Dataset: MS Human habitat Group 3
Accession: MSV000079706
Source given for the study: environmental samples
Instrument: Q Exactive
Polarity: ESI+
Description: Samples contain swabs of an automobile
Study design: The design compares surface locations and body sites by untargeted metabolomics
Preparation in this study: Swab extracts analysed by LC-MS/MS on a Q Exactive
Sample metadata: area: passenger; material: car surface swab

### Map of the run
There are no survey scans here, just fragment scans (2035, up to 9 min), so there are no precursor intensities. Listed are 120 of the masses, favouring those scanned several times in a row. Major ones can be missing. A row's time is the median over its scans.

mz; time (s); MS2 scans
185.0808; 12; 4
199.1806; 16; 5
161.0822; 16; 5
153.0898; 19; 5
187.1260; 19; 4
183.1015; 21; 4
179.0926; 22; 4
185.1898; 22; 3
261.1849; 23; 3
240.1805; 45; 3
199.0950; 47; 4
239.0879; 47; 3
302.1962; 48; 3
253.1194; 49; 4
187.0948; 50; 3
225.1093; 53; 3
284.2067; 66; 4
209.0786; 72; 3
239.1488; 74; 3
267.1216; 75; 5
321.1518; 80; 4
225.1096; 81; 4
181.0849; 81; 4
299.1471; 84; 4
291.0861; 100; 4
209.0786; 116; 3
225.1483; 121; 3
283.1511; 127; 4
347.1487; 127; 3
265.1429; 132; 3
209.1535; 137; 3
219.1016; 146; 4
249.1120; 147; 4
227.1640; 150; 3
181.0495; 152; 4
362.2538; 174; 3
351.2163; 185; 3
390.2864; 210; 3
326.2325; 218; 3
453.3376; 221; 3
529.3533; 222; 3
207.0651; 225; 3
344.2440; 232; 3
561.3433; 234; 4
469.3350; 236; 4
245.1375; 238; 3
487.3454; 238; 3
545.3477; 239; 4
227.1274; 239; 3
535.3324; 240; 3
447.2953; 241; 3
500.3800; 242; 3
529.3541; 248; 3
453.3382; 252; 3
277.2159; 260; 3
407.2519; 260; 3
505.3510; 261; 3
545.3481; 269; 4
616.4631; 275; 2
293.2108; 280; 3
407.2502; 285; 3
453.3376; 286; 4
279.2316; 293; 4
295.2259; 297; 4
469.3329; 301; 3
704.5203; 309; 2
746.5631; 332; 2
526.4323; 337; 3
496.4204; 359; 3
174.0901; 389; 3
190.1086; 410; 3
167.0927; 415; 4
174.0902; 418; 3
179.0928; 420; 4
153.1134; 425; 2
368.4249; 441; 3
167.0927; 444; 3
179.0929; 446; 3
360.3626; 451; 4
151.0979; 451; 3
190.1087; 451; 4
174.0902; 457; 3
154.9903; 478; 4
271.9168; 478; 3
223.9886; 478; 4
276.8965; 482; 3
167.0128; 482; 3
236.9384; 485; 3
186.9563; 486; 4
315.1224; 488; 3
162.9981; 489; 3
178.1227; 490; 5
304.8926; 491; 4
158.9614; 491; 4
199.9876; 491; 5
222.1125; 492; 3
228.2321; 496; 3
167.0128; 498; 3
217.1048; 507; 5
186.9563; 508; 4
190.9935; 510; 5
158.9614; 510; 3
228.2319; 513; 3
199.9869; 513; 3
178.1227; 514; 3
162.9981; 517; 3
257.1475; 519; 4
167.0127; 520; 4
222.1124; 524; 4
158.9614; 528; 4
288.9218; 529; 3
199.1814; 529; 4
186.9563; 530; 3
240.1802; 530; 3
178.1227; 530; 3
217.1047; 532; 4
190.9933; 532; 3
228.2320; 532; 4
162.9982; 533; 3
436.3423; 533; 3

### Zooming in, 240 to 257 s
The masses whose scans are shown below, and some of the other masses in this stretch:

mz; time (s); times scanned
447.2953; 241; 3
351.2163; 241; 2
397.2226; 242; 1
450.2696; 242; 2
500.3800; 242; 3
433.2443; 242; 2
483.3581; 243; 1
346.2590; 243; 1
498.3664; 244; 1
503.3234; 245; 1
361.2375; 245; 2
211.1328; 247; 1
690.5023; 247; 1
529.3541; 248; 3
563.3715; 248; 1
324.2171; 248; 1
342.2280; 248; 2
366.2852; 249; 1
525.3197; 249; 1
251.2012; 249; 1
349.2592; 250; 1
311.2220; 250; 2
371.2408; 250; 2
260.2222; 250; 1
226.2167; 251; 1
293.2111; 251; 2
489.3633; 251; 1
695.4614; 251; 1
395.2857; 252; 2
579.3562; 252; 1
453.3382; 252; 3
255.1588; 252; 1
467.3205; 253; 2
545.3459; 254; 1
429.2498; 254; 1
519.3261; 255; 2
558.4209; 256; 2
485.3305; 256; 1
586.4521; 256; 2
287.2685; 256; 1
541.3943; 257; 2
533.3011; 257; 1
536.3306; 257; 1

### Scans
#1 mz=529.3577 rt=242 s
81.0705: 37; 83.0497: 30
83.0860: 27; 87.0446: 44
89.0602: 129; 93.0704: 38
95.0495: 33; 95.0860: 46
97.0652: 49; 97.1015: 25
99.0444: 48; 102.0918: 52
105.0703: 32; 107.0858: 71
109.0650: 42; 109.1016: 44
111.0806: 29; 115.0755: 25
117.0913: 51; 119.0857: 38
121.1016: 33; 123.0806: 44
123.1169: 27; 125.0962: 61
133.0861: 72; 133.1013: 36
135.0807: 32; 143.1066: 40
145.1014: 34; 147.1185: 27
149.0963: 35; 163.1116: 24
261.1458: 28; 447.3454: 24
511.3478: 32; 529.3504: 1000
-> Neutral losses: H2O to 511.3478. Fragments with one fitting formula: 149.0963 C10H13O+, 145.1014 C11H13+, 135.0807 C9H11O+, 125.0962 C8H13O+, 123.1169 C9H15+, 123.0806 C8H11O+, 121.1016 C9H13+, 119.0857 C9H11+, 117.0913 C6H13O2+, 115.0755 C6H11O2+, 111.0806 C7H11O+, 109.1016 C8H13+, 109.0650 C7H9O+, 107.0858 C8H11+, 105.0703 C8H9+, 102.0918 C5H12NO+, 99.0444 C5H7O2+, 97.1015 C7H13+, 97.0652 C6H9O+, 95.0860 C7H11+, 95.0495 C6H7O+, 93.0704 C7H9+, 89.0602 C4H9O2+, 87.0446 C4H7O2+, 83.0860 C6H11+, 83.0497 C5H7O+, 81.0705 C6H9+.

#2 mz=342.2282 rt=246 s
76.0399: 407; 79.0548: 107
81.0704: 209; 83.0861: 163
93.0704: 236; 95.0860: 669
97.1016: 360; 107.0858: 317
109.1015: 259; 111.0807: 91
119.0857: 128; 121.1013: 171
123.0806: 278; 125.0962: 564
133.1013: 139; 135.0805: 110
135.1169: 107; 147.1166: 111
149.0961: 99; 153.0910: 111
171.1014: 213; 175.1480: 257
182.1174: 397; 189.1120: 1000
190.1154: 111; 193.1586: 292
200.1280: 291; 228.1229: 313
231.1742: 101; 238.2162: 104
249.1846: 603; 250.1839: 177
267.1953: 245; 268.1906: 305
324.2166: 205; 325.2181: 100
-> Tentatively the lipid FA 16:2;O2 amide of glycine (C18H31NO5, [M+H]+). Estimated probability 0.55.
Fragment ions:
- 76.0399: C2H6NO2+
- 79.0548: C6H7+
- 81.0704: C6H9+
- 83.0861: C6H11+
- 93.0704: C7H9+
- 95.0860: C7H11+
- 97.1016: C7H13+
- 107.0858: C8H11+
- 109.1015: C8H13+
- 111.0807: C7H11O+
- 119.0857: C9H11+
- 121.1013: C9H13+
- 123.0806: C8H11O+
- 125.0962: C8H13O+
- 135.0805: C9H11O+
- 135.1169: C10H15+
- 147.1166: C11H15+ loss of C7H17NO5
- 149.0961: C10H13O+ loss of C8H19NO4
- 153.0910: C9H13O2+ loss of C9H19NO3
- 171.1014: C9H15O3+ loss of C9H17NO2
- 175.1480: C13H19+ loss of C5H13NO5
- 182.1174: C10H16NO2+ loss of C8H16O3
- 189.1120: C9H17O4+ loss of C9H15NO
- 193.1586: C13H21O+ loss of C5H11NO4
- 200.1280: C10H18NO3+ loss of C8H14O2
- 228.1229: C11H18NO4+ loss of C7H14O
- 231.1742: C16H23O+
- 238.2162: C15H28NO+ loss of C3H4O4
- 249.1846: C16H25O2+ loss of C2H7NO3
- 267.1953: C16H27O3+ loss of C2H5NO2
- 268.1906: C15H26NO3+ loss of C3H6O2
- 324.2166: C18H30NO4+ loss of H2O

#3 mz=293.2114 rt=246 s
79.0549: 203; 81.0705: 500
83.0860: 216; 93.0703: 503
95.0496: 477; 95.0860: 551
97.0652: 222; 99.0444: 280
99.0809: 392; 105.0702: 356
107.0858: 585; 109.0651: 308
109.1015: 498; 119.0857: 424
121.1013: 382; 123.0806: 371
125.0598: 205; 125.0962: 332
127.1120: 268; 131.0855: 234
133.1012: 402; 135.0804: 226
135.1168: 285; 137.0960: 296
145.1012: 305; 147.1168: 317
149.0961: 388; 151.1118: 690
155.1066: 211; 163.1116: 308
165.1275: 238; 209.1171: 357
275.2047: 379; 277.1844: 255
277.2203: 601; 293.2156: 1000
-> Fragments with one fitting formula: 151.1118 C10H15O+, 147.1168 C11H15+, 145.1012 C11H13+, 135.1168 C10H15+, 131.0855 C10H11+, 127.1120 C8H15O+, 125.0962 C8H13O+, 125.0598 C7H9O2+, 123.0806 C8H11O+, 121.1013 C9H13+, 119.0857 C9H11+, 109.1015 C8H13+, 109.0651 C7H9O+, 107.0858 C8H11+, 105.0702 C8H9+, 99.0809 C6H11O+, 99.0444 C5H7O2+, 97.0652 C6H9O+, 95.0860 C7H11+, 95.0496 C6H7O+, 93.0703 C7H9+, 83.0860 C6H11+, 81.0705 C6H9+, 79.0549 C6H7+.

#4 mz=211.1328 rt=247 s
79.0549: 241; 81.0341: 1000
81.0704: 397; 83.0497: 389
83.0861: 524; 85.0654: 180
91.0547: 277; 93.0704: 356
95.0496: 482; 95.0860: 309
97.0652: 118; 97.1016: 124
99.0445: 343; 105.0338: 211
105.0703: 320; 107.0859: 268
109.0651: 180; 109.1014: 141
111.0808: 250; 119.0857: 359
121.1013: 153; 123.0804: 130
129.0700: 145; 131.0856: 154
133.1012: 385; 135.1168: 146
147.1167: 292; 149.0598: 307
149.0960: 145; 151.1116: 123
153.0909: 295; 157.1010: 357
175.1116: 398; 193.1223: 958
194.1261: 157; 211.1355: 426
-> Composition C12H19O3+; not identified further. Estimated probability 1.00.
Fragment ions:
- 79.0549: C6H7+ loss of C6H12O3
- 81.0341: C5H5O+ loss of C7H14O2
- 81.0704: C6H9+ loss of C6H10O3
- 83.0497: C5H7O+ loss of C7H12O2
- 83.0861: C6H11+ loss of C6H8O3
- 85.0654: C5H9O+ loss of C7H10O2
- 91.0547: C7H7+ loss of C5H12O3
- 93.0704: C7H9+ loss of C5H10O3
- 95.0496: C6H7O+ loss of C6H12O2
- 95.0860: C7H11+ loss of C5H8O3
- 97.0652: C6H9O+ loss of C6H10O2
- 97.1016: C7H13+ loss of C5H6O3
- 99.0445: C5H7O2+ loss of C7H12O
- 105.0338: C7H5O+
- 105.0703: C8H9+ loss of C4H10O3
- 107.0859: C8H11+ loss of C4H8O3
- 109.0651: C7H9O+ loss of C5H10O2
- 109.1014: C8H13+ loss of C4H6O3
- 111.0808: C7H11O+ loss of C5H8O2
- 119.0857: C9H11+ loss of C3H8O3
- 121.1013: C9H13+ loss of C3H6O3
- 123.0804: C8H11O+ loss of C4H8O2
- 129.0700: C10H9+
- 131.0856: C10H11+
- 135.1168: C10H15+ loss of C2H4O3
- 147.1167: C11H15+ loss of CH2O2 + H2O
- 149.0598: C9H9O2+
- 149.0960: C10H13O+ loss of C2H6O2
- 151.1116: C10H15O+ loss of C2H4O2
- 153.0909: C9H13O2+ loss of C3H6O
- 157.1010: C12H13+ loss of 3 H2O
- 175.1116: C12H15O+ loss of 2 H2O
- 193.1223: C12H17O2+ loss of H2O
- 211.1355: C12H19O3+ precursor

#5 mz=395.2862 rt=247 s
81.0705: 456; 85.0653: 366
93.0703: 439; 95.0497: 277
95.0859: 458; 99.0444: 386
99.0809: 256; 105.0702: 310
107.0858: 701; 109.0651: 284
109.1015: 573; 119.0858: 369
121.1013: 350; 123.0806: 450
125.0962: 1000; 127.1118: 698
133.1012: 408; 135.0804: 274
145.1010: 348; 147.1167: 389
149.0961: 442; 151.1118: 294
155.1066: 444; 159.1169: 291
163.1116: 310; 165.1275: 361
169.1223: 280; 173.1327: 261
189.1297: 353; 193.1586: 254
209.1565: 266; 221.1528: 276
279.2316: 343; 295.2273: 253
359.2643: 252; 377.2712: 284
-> Fragments with one fitting formula: 173.1327 C13H17+, 159.1169 C12H15+, 147.1167 C11H15+, 145.1010 C11H13+, 127.1118 C8H15O+, 125.0962 C8H13O+, 123.0806 C8H11O+, 121.1013 C9H13+, 119.0858 C9H11+, 109.1015 C8H13+, 109.0651 C7H9O+, 107.0858 C8H11+, 105.0702 C8H9+, 99.0809 C6H11O+, 99.0444 C5H7O2+, 95.0859 C7H11+, 95.0497 C6H7O+, 93.0703 C7H9+, 85.0653 C5H9O+, 81.0705 C6H9+.

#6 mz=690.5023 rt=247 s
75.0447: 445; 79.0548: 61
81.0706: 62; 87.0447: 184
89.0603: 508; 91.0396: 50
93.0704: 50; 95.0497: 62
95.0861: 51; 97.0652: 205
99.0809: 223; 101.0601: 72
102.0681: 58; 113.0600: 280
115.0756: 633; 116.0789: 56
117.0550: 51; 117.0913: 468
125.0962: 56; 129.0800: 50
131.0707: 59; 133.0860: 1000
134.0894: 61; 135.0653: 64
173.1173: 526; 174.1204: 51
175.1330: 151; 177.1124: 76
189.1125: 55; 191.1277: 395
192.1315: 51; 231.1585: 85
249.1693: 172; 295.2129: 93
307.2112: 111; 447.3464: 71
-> C33H72NO13+; most likely C33H68O13 as [M+NH4]+. No structure assigned. Estimated probability 0.82.
Fragment ions:
- 75.0447: C3H7O2+
- 79.0548: C6H7+
- 81.0706: C6H9+
- 87.0447: C4H7O2+
- 89.0603: C4H9O2+
- 91.0396: C3H7O3+
- 93.0704: C7H9+
- 95.0497: C6H7O+
- 95.0861: C7H11+
- 97.0652: C6H9O+
- 99.0809: C6H11O+
- 101.0601: C5H9O2+
- 113.0600: C6H9O2+
- 115.0756: C6H11O2+
- 117.0550: C5H9O3+
- 117.0913: C6H13O2+
- 125.0962: C8H13O+
- 131.0707: C6H11O3+
- 135.0653: C5H11O4+
- 173.1173: C9H17O3+
- 175.1330: C9H19O3+
- 177.1124: C8H17O4+
- 189.1125: C9H17O4+
- 191.1277: C9H19O4+
- 231.1585: C12H23O4+
- 249.1693: C12H25O5+
- 295.2129: C14H31O6+
- 307.2112: C15H31O6+

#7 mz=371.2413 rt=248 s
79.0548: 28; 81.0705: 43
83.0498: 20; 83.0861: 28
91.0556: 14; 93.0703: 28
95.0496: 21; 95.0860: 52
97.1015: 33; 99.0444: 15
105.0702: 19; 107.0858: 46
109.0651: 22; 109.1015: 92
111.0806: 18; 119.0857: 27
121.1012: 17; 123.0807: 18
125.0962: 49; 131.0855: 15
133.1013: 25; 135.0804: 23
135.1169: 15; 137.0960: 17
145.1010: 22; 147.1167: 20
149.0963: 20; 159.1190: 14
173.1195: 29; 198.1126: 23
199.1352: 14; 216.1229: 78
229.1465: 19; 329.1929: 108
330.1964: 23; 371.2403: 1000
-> Ion formula probably C18H36NaO6+. This scan alone may not settle the call. Estimated probability 0.83.
Fragment ions:
- 79.0548: C6H7+
- 81.0705: C6H9+
- 83.0498: C5H7O+
- 83.0861: C6H11+
- 93.0703: C7H9+
- 95.0496: C6H7O+
- 95.0860: C7H11+
- 97.1015: C7H13+
- 99.0444: C5H7O2+
- 105.0702: C8H9+
- 107.0858: C8H11+
- 109.0651: C7H9O+
- 109.1015: C8H13+
- 111.0806: C7H11O+
- 119.0857: C9H11+
- 121.1012: C9H13+
- 123.0807: C8H11O+
- 125.0962: C8H13O+
- 131.0855: C10H11+
- 135.0804: C9H11O+
- 135.1169: C10H15+
- 137.0960: C9H13O+
- 145.1010: C11H13+
- 147.1167: C11H15+
- 149.0963: C10H13O+
- 329.1929: C15H30NaO6+ loss of C3H6
- 371.2403: C18H36NaO6+ precursor

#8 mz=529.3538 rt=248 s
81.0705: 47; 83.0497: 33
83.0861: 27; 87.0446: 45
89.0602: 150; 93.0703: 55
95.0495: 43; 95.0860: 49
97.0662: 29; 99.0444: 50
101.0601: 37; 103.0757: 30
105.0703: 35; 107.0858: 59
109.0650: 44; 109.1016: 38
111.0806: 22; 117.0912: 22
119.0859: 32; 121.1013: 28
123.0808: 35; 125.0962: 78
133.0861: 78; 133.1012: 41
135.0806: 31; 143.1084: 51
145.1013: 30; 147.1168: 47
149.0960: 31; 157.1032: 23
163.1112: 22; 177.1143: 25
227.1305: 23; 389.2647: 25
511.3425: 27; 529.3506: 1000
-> Fragments with one fitting formula: 147.1168 C11H15+, 145.1013 C11H13+, 135.0806 C9H11O+, 125.0962 C8H13O+, 123.0808 C8H11O+, 121.1013 C9H13+, 119.0859 C9H11+, 117.0912 C6H13O2+, 111.0806 C7H11O+, 109.1016 C8H13+, 109.0650 C7H9O+, 107.0858 C8H11+, 105.0703 C8H9+, 103.0757 C5H11O2+, 101.0601 C5H9O2+, 99.0444 C5H7O2+, 95.0860 C7H11+, 95.0495 C6H7O+, 93.0703 C7H9+, 89.0602 C4H9O2+, 87.0446 C4H7O2+, 83.0861 C6H11+, 83.0497 C5H7O+, 81.0705 C6H9+. Candidate ion formulas, none certain: C29H53O6S+, score 0.10. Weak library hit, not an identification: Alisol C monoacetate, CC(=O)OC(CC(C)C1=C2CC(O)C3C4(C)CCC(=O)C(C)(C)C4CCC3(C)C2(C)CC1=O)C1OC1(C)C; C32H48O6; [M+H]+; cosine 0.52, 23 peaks. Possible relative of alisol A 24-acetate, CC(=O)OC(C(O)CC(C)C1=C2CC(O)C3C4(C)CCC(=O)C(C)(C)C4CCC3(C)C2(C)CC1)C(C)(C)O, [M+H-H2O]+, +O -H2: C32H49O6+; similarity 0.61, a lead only.

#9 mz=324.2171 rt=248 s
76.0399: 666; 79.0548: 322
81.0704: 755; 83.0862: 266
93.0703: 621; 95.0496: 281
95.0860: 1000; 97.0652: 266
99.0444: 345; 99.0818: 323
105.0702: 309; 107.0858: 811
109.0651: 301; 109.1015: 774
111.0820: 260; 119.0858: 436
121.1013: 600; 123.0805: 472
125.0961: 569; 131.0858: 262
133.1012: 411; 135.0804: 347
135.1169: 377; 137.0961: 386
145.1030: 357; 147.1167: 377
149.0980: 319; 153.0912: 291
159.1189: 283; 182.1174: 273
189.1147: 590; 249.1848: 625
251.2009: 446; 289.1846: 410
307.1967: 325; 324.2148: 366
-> Elutes with scan 2, and together they fit one molecule, C18H31NO5, as [M+H]+ there and [M+H-H2O]+ here. So this ion is probably C18H30NO4+.
Fragment ions:
- 76.0399: C2H6NO2+
- 79.0548: C6H7+
- 81.0704: C6H9+
- 83.0862: C6H11+
- 93.0703: C7H9+
- 95.0496: C6H7O+
- 95.0860: C7H11+
- 97.0652: C6H9O+
- 99.0444: C5H7O2+
- 105.0702: C8H9+
- 107.0858: C8H11+
- 109.0651: C7H9O+
- 109.1015: C8H13+
- 119.0858: C9H11+
- 121.1013: C9H13+
- 123.0805: C8H11O+
- 125.0961: C8H13O+ loss of C10H17NO3
- 131.0858: C10H11+ loss of C8H19NO4
- 135.0804: C9H11O+ loss of C9H19NO3
- 135.1169: C10H15+ loss of C8H15NO4
- 137.0961: C9H13O+ loss of C9H17NO3
- 147.1167: C11H15+ loss of C7H15NO4
- 153.0912: C9H13O2+ loss of C9H17NO2
- 182.1174: C10H16NO2+ loss of C8H14O2
- 189.1147: C12H15NO+•
- 249.1848: C16H25O2+ loss of C2H5NO2
- 251.2009: C16H27O2+ loss of C2H3NO2
- 324.2148: C18H30NO4+ precursor

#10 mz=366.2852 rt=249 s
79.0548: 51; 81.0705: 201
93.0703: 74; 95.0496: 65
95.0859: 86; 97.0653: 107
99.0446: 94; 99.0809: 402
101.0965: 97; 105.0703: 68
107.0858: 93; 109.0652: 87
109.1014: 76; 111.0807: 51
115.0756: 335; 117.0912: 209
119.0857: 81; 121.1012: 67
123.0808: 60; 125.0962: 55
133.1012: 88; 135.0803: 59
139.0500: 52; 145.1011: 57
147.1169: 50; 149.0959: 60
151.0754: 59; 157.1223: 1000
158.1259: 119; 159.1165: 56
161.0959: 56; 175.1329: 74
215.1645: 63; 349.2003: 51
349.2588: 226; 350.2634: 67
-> C18H40NO6+; most likely C18H36O6 as [M+NH4]+. No structure assigned. Estimated probability 0.92.
Fragment ions:
- 79.0548: C6H7+
- 81.0705: C6H9+
- 93.0703: C7H9+
- 95.0496: C6H7O+
- 95.0859: C7H11+
- 97.0653: C6H9O+
- 99.0446: C5H7O2+
- 99.0809: C6H11O+
- 101.0965: C6H13O+
- 105.0703: C8H9+
- 107.0858: C8H11+
- 109.0652: C7H9O+
- 109.1014: C8H13+
- 111.0807: C7H11O+
- 115.0756: C6H11O2+
- 117.0912: C6H13O2+
- 119.0857: C9H11+
- 121.1012: C9H13+
- 123.0808: C8H11O+
- 125.0962: C8H13O+
- 135.0803: C9H11O+
- 145.1011: C11H13+
- 147.1169: C11H15+
- 149.0959: C10H13O+
- 151.0754: C9H11O2+
- 157.1223: C9H17O2+
- 159.1165: C12H15+
- 161.0959: C11H13O+
- 175.1329: C9H19O3+ loss of C9H21NO3
- 349.2588: C18H37O6+ loss of NH3
Structure candidates for C18H36O6 [M+NH4]+, most likely first:
- CC1COC(C)COC(C)COC(C)COC(C)COC(C)CO1 (7%)
- 1,5,9,13,17,21-hexaoxacyclotetracosane, C1COCCCOCCCOCCCOCCCOCCCOC1 (4%)
- C=CCOCC(C)OCC(C)OCC(C)OCC(C)OCC(C)O (4%)
- not listed (85%)

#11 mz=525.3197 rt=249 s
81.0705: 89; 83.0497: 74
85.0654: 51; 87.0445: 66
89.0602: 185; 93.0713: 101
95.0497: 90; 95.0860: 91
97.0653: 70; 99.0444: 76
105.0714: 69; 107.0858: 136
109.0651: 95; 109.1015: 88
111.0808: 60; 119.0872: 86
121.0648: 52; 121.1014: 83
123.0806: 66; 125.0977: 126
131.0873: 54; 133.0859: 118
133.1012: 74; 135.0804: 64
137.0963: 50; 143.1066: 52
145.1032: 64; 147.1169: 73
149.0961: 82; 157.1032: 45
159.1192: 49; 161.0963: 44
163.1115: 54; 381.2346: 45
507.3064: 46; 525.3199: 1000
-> Fragments with one fitting formula: 147.1169 C11H15+, 137.0963 C9H13O+, 123.0806 C8H11O+, 121.1014 C9H13+, 121.0648 C8H9O+, 111.0808 C7H11O+, 109.1015 C8H13+, 109.0651 C7H9O+, 107.0858 C8H11+, 99.0444 C5H7O2+, 97.0653 C6H9O+, 95.0860 C7H11+, 95.0497 C6H7O+, 89.0602 C4H9O2+, 87.0445 C4H7O2+, 85.0654 C5H9O+, 83.0497 C5H7O+, 81.0705 C6H9+.

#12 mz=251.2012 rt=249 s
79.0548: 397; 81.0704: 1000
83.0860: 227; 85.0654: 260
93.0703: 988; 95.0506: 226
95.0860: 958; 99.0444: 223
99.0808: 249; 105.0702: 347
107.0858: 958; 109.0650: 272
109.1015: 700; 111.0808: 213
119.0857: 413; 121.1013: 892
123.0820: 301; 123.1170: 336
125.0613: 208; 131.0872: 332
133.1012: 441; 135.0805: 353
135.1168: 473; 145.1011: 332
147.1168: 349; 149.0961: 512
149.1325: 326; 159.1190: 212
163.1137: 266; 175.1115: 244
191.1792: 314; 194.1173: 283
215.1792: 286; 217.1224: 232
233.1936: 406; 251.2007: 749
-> Composition C16H27O2+; not identified further. Estimated probability 1.00.
Fragment ions:
- 79.0548: C6H7+ loss of C10H20O2
- 81.0704: C6H9+ loss of C10H18O2
- 83.0860: C6H11+ loss of C10H16O2
- 85.0654: C5H9O+ loss of C11H18O
- 93.0703: C7H9+ loss of C9H18O2
- 95.0860: C7H11+ loss of C9H16O2
- 99.0444: C5H7O2+ loss of C11H20
- 99.0808: C6H11O+ loss of C10H16O
- 105.0702: C8H9+ loss of C8H18O2
- 107.0858: C8H11+ loss of C8H16O2
- 109.0650: C7H9O+ loss of C9H18O
- 109.1015: C8H13+ loss of C8H14O2
- 111.0808: C7H11O+ loss of C9H16O
- 119.0857: C9H11+ loss of C7H16O2
- 121.1013: C9H13+ loss of C7H14O2
- 123.1170: C9H15+ loss of C7H12O2
- 135.0805: C9H11O+ loss of C7H16O
- 135.1168: C10H15+ loss of C6H12O2
- 147.1168: C11H15+ loss of C5H12O2
- 149.0961: C10H13O+ loss of C6H14O
- 149.1325: C11H17+ loss of C5H10O2
- 191.1792: C14H23+ loss of C2H4O2
- 215.1792: C16H23+ loss of 2 H2O
- 251.2007: C16H27O2+ precursor

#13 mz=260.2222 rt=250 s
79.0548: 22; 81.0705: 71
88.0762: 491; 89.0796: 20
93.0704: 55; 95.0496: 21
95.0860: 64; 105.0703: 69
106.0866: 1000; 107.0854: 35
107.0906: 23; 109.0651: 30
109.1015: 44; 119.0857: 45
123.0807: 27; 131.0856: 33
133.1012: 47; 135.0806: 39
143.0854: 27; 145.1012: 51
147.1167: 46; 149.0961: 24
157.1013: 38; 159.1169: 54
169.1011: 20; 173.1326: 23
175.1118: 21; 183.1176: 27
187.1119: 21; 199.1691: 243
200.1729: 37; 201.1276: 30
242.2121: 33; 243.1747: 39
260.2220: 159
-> Likely N,N-bis(2-hydroxyethyl)decanamide, CCCCCCCCCC(=O)N(CCO)CCO (C14H29NO3, [M+H]+). Estimated probability 0.72. Class: Fatty Acyls.
Fragment ions:
- 81.0705: C6H9+
- 88.0762: C4H10NO+ loss of C10H20O2
- 93.0704: C7H9+
- 95.0860: C7H11+
- 105.0703: C8H9+
- 106.0866: C4H12NO2+ (piece *N(CCO)CCO)
- 109.1015: C8H13+
- 119.0857: C9H11+
- 147.1167: C11H15+
- 199.1691: C12H23O2+ loss of C2H7NO
- 260.2220: C14H30NO3+ precursor
Structure candidates for C14H29NO3 [M+H]+, most likely first:
- N,N-bis(2-hydroxyethyl)decanamide, CCCCCCCCCC(=O)N(CCO)CCO (72%)
- not listed (28%)

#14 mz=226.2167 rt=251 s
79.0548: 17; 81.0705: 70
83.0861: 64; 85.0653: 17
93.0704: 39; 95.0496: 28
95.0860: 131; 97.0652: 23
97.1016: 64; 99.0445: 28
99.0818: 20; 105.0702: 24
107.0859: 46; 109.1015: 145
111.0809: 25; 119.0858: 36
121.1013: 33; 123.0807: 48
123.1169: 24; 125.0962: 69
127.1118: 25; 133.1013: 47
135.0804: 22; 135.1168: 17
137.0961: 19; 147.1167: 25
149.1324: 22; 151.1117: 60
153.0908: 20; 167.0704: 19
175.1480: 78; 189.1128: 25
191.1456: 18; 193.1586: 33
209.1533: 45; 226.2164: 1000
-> Ion formula probably C14H28NO+. This spectrum alone may not be enough to confirm it. Estimated probability 0.78.
Fragment ions:
- 79.0548: C6H7+
- 81.0705: C6H9+ loss of C8H19NO
- 83.0861: C6H11+ loss of C8H17NO
- 85.0653: C5H9O+ loss of C9H19N
- 93.0704: C7H9+
- 95.0496: C6H7O+
- 95.0860: C7H11+ loss of C7H17NO
- 97.0652: C6H9O+ loss of C8H19N
- 97.1016: C7H13+ loss of C7H15NO
- 105.0702: C8H9+
- 107.0859: C8H11+
- 109.1015: C8H13+ loss of C6H15NO
- 111.0809: C7H11O+ loss of C7H17N
- 119.0858: C9H11+
- 121.1013: C9H13+
- 123.0807: C8H11O+
- 123.1169: C9H15+ loss of C5H13NO
- 125.0962: C8H13O+ loss of C6H15N
- 127.1118: C8H15O+ loss of C6H13N
- 149.1324: C11H17+
- 226.2164: C14H28NO+ precursor

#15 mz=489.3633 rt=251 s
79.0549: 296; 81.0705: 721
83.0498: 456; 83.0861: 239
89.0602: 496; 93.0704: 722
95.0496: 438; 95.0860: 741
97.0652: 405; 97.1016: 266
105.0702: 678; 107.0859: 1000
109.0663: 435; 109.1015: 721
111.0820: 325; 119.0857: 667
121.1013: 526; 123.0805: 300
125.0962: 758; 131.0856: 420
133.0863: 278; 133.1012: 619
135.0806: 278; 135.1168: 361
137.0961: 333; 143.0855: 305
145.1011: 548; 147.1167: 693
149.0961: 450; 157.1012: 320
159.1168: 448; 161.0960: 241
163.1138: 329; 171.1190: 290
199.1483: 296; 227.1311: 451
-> Fragments with one fitting formula: 159.1168 C12H15+, 157.1012 C12H13+, 147.1167 C11H15+, 145.1011 C11H13+, 143.0855 C11H11+, 137.0961 C9H13O+, 135.1168 C10H15+, 135.0806 C9H11O+, 131.0856 C10H11+, 125.0962 C8H13O+, 123.0805 C8H11O+, 121.1013 C9H13+, 119.0857 C9H11+, 109.1015 C8H13+, 107.0859 C8H11+, 105.0702 C8H9+, 97.1016 C7H13+, 97.0652 C6H9O+, 95.0860 C7H11+, 95.0496 C6H7O+, 93.0704 C7H9+, 89.0602 C4H9O2+, 83.0861 C6H11+, 83.0498 C5H7O+, 81.0705 C6H9+, 79.0549 C6H7+. Candidate ion formulas, none certain: C24H49N4O6+, score 0.14.

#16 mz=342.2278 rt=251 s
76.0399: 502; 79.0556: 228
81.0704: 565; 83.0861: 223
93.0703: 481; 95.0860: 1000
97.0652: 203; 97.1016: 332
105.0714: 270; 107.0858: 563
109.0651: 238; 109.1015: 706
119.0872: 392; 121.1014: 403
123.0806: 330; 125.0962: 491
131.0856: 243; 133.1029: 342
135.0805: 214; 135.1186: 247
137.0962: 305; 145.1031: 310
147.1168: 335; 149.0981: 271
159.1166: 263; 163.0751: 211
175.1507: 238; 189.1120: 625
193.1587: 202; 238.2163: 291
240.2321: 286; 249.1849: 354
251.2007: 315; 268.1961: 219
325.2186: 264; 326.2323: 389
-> Ion formula probably C18H32NO5+. Estimated probability 0.74.
Fragment ions:
- 76.0399: C2H6NO2+
- 81.0704: C6H9+
- 83.0861: C6H11+
- 93.0703: C7H9+
- 95.0860: C7H11+
- 97.0652: C6H9O+
- 97.1016: C7H13+
- 107.0858: C8H11+
- 109.0651: C7H9O+
- 109.1015: C8H13+
- 121.1014: C9H13+
- 123.0806: C8H11O+
- 125.0962: C8H13O+
- 131.0856: C10H11+
- 135.0805: C9H11O+
- 137.0962: C9H13O+
- 147.1168: C11H15+ loss of C7H17NO5
- 159.1166: C12H15+
- 163.0751: C10H11O2+
- 189.1120: C9H17O4+ loss of C9H15NO
- 193.1587: C13H21O+ loss of C5H11NO4
- 238.2163: C15H28NO+ loss of C3H4O4
- 240.2321: C15H30NO+ loss of C3H2O4
- 249.1849: C16H25O2+ loss of C2H7NO3
- 251.2007: C16H27O2+ loss of C2H5NO3

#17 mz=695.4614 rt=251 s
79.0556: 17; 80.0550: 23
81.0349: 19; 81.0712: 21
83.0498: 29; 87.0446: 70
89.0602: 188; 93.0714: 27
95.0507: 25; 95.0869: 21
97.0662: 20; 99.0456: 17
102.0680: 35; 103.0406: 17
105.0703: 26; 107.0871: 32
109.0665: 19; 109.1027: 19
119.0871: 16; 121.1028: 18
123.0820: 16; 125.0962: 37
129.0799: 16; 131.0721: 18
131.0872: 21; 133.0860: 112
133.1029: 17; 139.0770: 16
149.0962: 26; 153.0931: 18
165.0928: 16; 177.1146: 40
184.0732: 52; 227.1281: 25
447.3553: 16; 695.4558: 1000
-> Fragments with one fitting formula: 149.0962 C10H13O+, 125.0962 C8H13O+, 105.0703 C8H9+, 89.0602 C4H9O2+, 87.0446 C4H7O2+, 83.0498 C5H7O+.

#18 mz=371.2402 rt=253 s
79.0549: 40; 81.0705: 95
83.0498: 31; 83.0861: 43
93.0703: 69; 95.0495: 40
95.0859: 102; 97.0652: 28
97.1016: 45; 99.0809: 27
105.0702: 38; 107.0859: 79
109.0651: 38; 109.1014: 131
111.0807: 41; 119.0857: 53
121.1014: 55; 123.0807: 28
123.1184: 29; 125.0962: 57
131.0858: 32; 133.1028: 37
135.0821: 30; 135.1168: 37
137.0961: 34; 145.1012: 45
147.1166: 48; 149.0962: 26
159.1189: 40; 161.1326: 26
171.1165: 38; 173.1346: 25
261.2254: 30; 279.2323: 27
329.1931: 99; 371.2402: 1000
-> Comes out with scan 10, and the two masses fit one molecule, C18H36O6, as [M+NH4]+ there and [M+Na]+ here. The ion is then C18H36NaO6+.
Fragment ions:
- 79.0549: C6H7+
- 81.0705: C6H9+
- 83.0498: C5H7O+
- 83.0861: C6H11+
- 93.0703: C7H9+
- 95.0495: C6H7O+
- 95.0859: C7H11+
- 97.0652: C6H9O+
- 97.1016: C7H13+
- 99.0809: C6H11O+
- 105.0702: C8H9+
- 107.0859: C8H11+
- 109.0651: C7H9O+
- 109.1014: C8H13+
- 111.0807: C7H11O+
- 119.0857: C9H11+
- 121.1014: C9H13+
- 123.0807: C8H11O+
- 125.0962: C8H13O+
- 131.0858: C10H11+
- 135.1168: C10H15+
- 137.0961: C9H13O+
- 145.1012: C11H13+
- 147.1166: C11H15+
- 149.0962: C10H13O+
- 161.1326: C12H17+
- 171.1165: C13H15+
- 279.2323: C18H31O2+
- 329.1931: C15H30NaO6+ loss of C3H6
- 371.2402: C18H36NaO6+ precursor

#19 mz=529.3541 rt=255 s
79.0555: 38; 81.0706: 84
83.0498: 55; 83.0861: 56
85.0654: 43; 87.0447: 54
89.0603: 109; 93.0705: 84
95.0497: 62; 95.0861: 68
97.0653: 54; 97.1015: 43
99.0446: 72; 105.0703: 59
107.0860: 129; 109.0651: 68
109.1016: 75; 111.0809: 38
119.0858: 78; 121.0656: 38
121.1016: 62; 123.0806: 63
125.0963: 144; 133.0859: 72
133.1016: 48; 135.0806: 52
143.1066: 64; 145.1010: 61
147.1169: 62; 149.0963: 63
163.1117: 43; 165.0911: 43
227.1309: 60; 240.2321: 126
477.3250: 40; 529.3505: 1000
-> Fragments with one fitting formula: 149.0963 C10H13O+, 147.1169 C11H15+, 145.1010 C11H13+, 135.0806 C9H11O+, 125.0963 C8H13O+, 123.0806 C8H11O+, 121.1016 C9H13+, 121.0656 C8H9O+, 119.0858 C9H11+, 111.0809 C7H11O+, 109.1016 C8H13+, 109.0651 C7H9O+, 107.0860 C8H11+, 105.0703 C8H9+, 99.0446 C5H7O2+, 97.1015 C7H13+, 97.0653 C6H9O+, 95.0861 C7H11+, 95.0497 C6H7O+, 93.0705 C7H9+, 89.0603 C4H9O2+, 87.0447 C4H7O2+, 85.0654 C5H9O+, 83.0861 C6H11+, 83.0498 C5H7O+, 81.0706 C6H9+.

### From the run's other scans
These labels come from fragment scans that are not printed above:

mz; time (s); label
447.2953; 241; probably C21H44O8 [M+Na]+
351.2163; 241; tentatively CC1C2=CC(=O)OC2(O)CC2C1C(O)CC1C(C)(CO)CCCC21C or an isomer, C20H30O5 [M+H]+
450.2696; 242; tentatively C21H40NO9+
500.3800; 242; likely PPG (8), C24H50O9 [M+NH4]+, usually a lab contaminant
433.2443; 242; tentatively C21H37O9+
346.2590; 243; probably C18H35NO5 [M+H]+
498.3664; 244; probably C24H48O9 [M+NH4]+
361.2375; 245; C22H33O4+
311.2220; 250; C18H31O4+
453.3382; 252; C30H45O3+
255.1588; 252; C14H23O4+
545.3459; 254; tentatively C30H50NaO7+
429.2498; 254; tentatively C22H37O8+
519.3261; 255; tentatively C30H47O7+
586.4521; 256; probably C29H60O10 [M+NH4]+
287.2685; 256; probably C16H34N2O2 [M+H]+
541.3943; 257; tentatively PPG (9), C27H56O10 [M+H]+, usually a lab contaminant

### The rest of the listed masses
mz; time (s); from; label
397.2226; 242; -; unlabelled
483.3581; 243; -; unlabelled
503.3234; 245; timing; probably [M+Na]+ of the molecule that gives 498.3664 (C24H48O9)
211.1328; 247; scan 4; C12H19O3+
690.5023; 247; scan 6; probably C33H68O13 [M+NH4]+
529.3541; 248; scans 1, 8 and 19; unlabelled
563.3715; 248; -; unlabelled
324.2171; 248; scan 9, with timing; probably [M+H-H2O]+ of the molecule that gives 342.2280 (tentatively FA 16:2;O2 amide of glycine)
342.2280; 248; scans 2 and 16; tentatively FA 16:2;O2 amide of glycine, C18H31NO5 [M+H]+
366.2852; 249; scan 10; probably C18H36O6 [M+NH4]+
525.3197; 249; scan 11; unlabelled
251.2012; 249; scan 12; C16H27O2+
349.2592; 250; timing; probably [M+H]+ of the molecule that gives 366.2852 (C18H36O6)
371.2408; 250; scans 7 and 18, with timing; probably [M+Na]+ of the molecule that gives 366.2852 (C18H36O6)
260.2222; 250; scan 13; likely N,N-bis(2-hydroxyethyl)decanamide, C14H29NO3 [M+H]+, usually a lab contaminant
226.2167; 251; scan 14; tentatively C14H28NO+
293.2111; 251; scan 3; unlabelled
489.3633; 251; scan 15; unlabelled
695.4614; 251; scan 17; unlabelled
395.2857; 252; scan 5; unlabelled
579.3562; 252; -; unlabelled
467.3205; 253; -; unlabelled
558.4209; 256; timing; probably [M+NH4]+ of the molecule that gives 541.3943 (tentatively PPG (9)), usually a lab contaminant
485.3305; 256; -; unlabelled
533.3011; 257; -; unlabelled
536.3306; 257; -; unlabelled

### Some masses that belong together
- At 244 s, 2 masses probably come from one molecule, C24H48O9: 498.3664 [M+NH4]+ and 503.3234 [M+Na]+.
- At 248 s, 2 masses probably come from one molecule, tentatively FA 16:2;O2 amide of glycine (C18H31NO5): 342.2280 [M+H]+ and 324.2171 [M+H-H2O]+.
- At 249 s, 3 masses probably come from one molecule, C18H36O6: 366.2852 [M+NH4]+, 349.2592 [M+H]+ and 371.2408 [M+Na]+.
- At 257 s, 2 masses probably come from one molecule, tentatively PPG (9) (C27H56O10), usually a lab contaminant: 541.3943 [M+H]+ and 558.4209 [M+NH4]+.